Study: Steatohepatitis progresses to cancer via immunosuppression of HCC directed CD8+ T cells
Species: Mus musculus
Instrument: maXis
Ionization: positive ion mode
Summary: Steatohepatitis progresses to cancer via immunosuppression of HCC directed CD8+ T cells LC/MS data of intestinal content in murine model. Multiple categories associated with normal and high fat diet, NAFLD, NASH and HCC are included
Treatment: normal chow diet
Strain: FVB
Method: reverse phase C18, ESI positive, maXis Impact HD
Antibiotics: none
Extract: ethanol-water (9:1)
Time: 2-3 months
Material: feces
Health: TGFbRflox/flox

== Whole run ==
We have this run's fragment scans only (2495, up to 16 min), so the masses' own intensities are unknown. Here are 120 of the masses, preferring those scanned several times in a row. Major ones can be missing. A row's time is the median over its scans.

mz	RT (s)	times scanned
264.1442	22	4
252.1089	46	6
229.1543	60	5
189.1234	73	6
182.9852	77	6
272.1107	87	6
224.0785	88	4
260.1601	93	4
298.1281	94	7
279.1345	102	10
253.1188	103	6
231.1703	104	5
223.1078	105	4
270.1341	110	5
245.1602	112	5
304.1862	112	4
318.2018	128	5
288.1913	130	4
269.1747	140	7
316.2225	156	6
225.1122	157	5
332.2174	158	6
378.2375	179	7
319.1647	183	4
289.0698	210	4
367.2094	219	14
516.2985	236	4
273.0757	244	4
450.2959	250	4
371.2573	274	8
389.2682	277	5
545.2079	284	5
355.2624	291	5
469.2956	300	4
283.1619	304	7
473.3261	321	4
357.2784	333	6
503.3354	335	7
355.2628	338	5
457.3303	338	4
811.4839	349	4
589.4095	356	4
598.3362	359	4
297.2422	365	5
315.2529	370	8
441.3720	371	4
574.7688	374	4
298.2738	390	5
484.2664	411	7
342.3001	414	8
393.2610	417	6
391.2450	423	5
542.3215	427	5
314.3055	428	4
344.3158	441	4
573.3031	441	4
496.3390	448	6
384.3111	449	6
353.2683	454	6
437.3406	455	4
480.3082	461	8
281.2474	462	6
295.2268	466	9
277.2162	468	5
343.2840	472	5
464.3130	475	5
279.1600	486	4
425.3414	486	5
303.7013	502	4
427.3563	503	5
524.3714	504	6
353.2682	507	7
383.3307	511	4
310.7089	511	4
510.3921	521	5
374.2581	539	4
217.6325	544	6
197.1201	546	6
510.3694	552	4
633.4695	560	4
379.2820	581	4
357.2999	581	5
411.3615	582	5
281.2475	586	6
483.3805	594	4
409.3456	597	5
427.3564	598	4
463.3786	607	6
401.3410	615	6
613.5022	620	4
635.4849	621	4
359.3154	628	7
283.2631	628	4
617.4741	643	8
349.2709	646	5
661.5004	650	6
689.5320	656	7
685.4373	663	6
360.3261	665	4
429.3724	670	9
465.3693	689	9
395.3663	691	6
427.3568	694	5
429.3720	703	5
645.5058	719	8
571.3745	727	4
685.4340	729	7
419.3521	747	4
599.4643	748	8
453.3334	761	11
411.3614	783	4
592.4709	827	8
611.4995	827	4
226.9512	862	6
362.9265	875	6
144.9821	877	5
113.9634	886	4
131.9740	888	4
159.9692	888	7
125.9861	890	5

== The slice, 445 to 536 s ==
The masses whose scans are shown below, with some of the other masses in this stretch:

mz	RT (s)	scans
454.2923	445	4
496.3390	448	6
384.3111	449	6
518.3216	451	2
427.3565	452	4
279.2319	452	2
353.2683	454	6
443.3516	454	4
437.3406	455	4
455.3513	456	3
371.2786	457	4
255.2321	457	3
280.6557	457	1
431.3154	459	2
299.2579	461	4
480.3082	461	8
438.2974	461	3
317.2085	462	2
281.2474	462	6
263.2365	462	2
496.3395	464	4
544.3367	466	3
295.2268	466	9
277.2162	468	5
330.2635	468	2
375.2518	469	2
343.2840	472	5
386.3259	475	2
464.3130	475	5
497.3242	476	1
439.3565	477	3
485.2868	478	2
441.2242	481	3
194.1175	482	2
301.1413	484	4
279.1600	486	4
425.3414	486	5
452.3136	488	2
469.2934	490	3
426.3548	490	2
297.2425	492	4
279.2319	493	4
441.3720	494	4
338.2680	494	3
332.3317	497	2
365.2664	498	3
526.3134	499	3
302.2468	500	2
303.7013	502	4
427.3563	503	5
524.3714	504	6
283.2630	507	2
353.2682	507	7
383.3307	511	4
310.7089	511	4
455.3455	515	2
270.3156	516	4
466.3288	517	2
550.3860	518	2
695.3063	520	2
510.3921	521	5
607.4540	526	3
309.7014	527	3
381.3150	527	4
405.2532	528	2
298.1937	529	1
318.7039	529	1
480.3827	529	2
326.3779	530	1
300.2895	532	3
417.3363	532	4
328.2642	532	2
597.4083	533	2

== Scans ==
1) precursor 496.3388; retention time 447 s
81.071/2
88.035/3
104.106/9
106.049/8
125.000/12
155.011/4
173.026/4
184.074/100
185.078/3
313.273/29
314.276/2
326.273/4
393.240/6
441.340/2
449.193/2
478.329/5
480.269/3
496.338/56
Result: LPC 16:0, C24H50NO7P, [M+H]+; lysophosphatidylcholine by its class-specific fragments.
Annotated peaks: 104.106: C5H14NO+; 106.049: C3H8NO3+; 125.000: C2H6O4P+; 313.273: C19H37O3+; 393.240: C19H38O6P+; 478.329: C24H49NO6P+ (loss of H2O); 496.338: C24H51NO7P+ precursor

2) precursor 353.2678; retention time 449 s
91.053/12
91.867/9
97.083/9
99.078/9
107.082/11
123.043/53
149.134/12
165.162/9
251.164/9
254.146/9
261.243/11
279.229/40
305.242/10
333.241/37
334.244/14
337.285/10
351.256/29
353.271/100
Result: Not annotated.

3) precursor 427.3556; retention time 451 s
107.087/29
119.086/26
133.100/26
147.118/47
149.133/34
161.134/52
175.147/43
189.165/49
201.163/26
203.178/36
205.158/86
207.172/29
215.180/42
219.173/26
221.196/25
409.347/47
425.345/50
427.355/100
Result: Best ion formula, uncertain: C29H47O2+. A better scan would help confirm this.

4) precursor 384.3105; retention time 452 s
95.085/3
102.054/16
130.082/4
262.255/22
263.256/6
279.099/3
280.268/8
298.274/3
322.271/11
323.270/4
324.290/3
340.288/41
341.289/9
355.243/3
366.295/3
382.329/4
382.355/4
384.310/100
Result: Best ion formula, uncertain: C22H42NO4+. A better scan would help confirm this.

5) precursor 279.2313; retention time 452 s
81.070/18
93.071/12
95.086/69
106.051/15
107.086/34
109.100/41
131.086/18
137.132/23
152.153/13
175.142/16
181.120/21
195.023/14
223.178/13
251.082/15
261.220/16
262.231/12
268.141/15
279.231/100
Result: The ion is C18H31O2+.

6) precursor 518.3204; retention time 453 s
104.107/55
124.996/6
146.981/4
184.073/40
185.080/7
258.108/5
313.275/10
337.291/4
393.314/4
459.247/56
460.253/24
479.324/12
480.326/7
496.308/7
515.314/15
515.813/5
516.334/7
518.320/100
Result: Appears at about the same time as scan 1, and together they fit one molecule, C24H50NO7P, as [M+H]+ there and [M+Na]+ here. Probably LPC 16:0, C24H50NO7P, as [M+Na]+.
Annotated peaks: 104.107: C5H14NO+; 146.981: C2H5NaO4P+; 185.080: C9H13O4+; 313.275: C22H35N+•; 459.247: C21H41NaO7P+ (loss of C3H9N); 518.320: C24H50NNaO7P+ precursor

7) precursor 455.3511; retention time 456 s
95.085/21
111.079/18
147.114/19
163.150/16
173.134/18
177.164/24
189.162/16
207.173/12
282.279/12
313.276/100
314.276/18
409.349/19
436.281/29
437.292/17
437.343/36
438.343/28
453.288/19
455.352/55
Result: The ion is C30H47O3+.

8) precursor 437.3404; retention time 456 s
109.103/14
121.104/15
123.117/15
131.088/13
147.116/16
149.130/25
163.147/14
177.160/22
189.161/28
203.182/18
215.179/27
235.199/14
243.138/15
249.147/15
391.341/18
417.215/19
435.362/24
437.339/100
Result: The ion is C30H45O2+. A better scan would help confirm this. Some main peaks are unassigned, so the spectrum may be mixed.

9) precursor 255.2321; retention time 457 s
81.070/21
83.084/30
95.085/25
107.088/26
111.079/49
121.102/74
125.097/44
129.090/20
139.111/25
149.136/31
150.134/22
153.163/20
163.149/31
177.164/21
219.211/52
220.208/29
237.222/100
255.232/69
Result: The ion is C16H31O2+.

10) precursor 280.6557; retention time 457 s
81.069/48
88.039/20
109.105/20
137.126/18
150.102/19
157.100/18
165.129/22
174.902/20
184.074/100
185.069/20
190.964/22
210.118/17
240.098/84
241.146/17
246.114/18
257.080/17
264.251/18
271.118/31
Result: Likely inorganic or metal-containing ion. A better scan would help confirm this.

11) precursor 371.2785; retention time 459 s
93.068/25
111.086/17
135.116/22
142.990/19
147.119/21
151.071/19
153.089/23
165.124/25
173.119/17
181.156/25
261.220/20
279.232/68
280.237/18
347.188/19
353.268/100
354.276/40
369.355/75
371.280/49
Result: Best ion formula, uncertain: C21H39O5+. Some main peaks are unassigned, so the spectrum may be mixed.

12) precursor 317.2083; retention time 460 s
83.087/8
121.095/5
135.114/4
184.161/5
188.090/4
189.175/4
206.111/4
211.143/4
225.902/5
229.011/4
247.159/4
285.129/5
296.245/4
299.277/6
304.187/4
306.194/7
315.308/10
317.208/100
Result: The ion is C18H30NaO3+. Another ion of the same compound would help confirm this.

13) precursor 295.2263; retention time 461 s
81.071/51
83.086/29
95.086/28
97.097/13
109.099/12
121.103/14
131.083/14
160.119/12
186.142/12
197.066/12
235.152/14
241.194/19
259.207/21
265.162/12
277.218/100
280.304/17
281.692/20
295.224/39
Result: The ion is C18H31O3+.

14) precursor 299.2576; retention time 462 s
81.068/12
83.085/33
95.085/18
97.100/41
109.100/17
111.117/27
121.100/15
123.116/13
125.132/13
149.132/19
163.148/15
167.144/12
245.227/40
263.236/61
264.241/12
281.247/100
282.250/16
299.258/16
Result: The ion is C18H35O3+.
Annotated peaks: 83.085: C6H11+; 95.085: C7H11+; 111.117: C8H15+; 121.100: C9H13+; 123.116: C9H15+; 125.132: C9H17+; 149.132: C11H17+; 163.148: C12H19+; 263.236: C18H31O+ (loss of 2 H2O); 281.247: C18H33O2+ (loss of H2O); 299.258: C18H35O3+ precursor

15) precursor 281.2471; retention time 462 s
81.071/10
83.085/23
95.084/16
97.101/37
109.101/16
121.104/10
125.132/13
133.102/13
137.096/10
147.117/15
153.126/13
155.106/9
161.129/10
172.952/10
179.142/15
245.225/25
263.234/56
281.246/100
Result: The ion is C18H33O2+.

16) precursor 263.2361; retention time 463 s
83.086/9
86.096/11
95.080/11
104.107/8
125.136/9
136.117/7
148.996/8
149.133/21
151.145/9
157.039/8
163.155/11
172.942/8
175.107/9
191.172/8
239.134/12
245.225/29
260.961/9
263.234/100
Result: Precursor loses H2O to 245.225. Fragments with one fitting formula: 149.133 C11H17+.

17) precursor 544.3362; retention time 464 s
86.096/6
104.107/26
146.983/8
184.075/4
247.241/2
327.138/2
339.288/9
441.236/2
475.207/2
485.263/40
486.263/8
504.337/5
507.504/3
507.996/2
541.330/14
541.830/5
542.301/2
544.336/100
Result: C26H52NNaO7P+; most likely C26H52NO7P as [M+Na]+. No structure assigned. Class: Glycerophospholipids.
Annotated peaks: 86.096: C5H12N+; 104.107: C5H14NO+; 146.983: C4H4O4P+; 184.075: C12H10NO+; 339.288: C21H39O3+; 441.236: C21H39NaO6P+; 485.263: C23H43NaO7P+ (loss of C3H9N); 544.336: C26H52NNaO7P+ precursor

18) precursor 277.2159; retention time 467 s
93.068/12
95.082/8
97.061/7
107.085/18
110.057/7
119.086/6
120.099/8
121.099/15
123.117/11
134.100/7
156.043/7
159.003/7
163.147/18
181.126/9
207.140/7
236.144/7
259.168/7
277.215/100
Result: The ion is C18H29O2+.

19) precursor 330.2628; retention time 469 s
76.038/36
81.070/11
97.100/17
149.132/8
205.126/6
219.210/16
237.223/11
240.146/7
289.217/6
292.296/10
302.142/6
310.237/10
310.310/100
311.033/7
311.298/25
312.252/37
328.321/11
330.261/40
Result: Best ion formula, uncertain: C18H36NO4+. A better scan would help confirm this.

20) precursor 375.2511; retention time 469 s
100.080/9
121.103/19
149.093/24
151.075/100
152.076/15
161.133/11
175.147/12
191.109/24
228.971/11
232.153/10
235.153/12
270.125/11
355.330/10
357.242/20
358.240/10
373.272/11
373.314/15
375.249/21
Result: The ion is C23H35O4+. A better scan would help confirm this.

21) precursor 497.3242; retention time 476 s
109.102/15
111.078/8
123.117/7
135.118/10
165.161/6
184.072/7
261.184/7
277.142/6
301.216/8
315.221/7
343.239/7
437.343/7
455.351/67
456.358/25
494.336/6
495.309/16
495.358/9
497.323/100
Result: No annotation.

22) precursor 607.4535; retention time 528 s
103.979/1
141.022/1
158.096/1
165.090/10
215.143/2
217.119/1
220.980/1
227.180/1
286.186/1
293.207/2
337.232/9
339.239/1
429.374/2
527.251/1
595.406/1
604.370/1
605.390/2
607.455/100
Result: Best ion formula, uncertain: C34H64NaO7+. A better scan would help confirm this.

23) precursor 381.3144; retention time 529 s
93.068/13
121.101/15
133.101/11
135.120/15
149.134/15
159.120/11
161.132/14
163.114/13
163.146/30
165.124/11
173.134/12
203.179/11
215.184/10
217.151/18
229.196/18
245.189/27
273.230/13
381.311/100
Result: Fragments with one fitting formula: 161.132 C12H17+, 133.101 C10H13+, 121.101 C9H13+.

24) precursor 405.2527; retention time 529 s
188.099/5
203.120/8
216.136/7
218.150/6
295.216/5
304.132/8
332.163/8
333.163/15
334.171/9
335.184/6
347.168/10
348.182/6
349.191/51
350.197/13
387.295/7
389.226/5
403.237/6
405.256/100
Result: Candidate ion formulas, none certain: C26H33N2O2+ 0.20.

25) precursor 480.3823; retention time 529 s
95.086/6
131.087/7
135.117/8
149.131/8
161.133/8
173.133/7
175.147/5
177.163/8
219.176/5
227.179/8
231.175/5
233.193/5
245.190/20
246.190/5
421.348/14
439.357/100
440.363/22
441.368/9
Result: Best ion formula, uncertain: C32H50NO2+. Another ion of the same compound would help confirm this.
Annotated peaks: 135.117: C10H15+; 149.131: C11H17+; 173.133: C13H17+; 175.147: C13H19+; 177.163: C13H21+; 227.179: C17H23+; 245.190: C17H25O+; 439.357: C30H47O2+ (loss of C2H3N)

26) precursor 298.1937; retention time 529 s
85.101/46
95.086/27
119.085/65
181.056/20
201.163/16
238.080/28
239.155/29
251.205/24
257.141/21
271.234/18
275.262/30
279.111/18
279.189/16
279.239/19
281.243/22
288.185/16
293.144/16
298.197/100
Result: Fragments with one fitting formula: 119.085 C9H11+, 85.101 C6H13+.

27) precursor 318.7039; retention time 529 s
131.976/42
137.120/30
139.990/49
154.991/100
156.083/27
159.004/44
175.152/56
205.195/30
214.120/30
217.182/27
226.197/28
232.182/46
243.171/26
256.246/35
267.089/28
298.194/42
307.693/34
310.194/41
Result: No confident match or formula.

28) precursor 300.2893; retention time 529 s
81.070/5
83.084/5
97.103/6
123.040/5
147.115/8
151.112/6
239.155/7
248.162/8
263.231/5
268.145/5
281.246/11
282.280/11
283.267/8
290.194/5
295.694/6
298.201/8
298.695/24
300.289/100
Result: Best ion formula, uncertain: C18H38NO2+.

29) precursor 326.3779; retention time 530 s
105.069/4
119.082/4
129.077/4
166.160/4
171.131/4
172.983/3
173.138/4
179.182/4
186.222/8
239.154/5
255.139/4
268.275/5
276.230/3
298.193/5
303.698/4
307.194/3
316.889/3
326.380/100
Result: Fragments with one fitting formula: 119.082 C4H11N2O2+, 105.069 C8H9+.

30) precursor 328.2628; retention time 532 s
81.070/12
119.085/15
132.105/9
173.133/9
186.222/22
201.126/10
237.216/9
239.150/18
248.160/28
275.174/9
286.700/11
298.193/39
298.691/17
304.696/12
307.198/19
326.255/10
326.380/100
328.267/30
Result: Fragments with one fitting formula: 119.085 C9H11+.

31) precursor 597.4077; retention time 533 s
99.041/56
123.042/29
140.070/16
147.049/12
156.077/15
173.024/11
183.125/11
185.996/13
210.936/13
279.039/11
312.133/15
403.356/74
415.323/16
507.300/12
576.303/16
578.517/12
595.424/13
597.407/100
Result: Fragments with one fitting formula: 140.070 C7H10NO2+.

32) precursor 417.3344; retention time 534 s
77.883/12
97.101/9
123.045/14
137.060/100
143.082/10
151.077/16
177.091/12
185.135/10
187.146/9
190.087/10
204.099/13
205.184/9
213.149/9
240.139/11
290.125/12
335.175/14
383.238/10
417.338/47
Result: The ion is C27H45O3+. A better scan would help confirm this.

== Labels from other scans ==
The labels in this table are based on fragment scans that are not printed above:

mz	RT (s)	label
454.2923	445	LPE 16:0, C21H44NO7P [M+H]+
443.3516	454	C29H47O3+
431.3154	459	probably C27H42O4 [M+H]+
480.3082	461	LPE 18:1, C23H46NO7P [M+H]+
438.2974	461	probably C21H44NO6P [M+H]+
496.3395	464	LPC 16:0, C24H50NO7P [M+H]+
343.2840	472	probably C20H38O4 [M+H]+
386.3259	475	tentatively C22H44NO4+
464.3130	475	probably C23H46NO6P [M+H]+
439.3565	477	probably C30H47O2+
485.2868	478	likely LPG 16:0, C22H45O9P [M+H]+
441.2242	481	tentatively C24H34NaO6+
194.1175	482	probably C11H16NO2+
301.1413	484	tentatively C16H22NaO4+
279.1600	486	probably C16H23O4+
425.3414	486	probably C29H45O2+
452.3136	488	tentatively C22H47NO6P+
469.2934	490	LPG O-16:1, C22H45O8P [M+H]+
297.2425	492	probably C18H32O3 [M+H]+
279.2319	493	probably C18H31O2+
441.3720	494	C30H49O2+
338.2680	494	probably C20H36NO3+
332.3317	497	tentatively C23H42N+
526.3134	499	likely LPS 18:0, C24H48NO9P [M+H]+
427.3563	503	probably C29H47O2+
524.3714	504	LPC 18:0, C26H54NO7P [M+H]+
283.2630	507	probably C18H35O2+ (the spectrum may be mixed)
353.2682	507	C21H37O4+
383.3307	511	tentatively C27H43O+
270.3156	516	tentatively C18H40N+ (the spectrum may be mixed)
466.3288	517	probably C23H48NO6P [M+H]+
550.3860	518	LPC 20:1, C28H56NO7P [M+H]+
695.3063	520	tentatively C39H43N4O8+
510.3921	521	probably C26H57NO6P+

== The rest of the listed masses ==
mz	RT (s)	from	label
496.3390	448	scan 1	LPC 16:0, C24H50NO7P [M+H]+
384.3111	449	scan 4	tentatively C22H42NO4+
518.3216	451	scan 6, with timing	probably [M+Na]+ of the molecule that gives 496.3390 (LPC 16:0)
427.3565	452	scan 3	tentatively C29H47O2+
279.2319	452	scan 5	probably C18H31O2+
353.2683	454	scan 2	unknown
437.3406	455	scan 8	probably C30H45O2+ (the spectrum may be mixed)
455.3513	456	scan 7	probably C30H47O3+
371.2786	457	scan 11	tentatively C21H39O5+ (the spectrum may be mixed)
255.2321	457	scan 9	probably C16H31O2+
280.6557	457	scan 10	probably an inorganic or metal-containing ion
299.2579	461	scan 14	C18H35O3+
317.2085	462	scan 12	probably C18H30NaO3+
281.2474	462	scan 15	probably C18H33O2+
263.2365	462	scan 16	unknown
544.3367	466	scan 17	probably C26H52NO7P [M+Na]+
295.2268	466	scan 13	probably C18H31O3+
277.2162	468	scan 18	probably C18H29O2+
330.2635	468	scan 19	tentatively C18H36NO4+
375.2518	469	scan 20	probably C23H35O4+
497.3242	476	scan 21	unknown
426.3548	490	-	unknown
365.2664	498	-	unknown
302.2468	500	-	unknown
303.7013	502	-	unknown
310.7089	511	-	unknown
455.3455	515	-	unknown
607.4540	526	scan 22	tentatively C34H64NaO7+
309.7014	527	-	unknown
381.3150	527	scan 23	unknown
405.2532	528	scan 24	unknown
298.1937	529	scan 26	unknown
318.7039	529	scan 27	unknown
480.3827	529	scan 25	tentatively C32H50NO2+
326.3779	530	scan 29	unknown
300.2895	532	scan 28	tentatively C18H38NO2+
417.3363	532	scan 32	probably C27H45O3+
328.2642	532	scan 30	unknown
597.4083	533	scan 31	unknown

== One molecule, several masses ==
- At 448 s, 2 masses probably come from one molecule, LPC 16:0 (C24H50NO7P): 496.3390 [M+H]+ and 518.3216 [M+Na]+.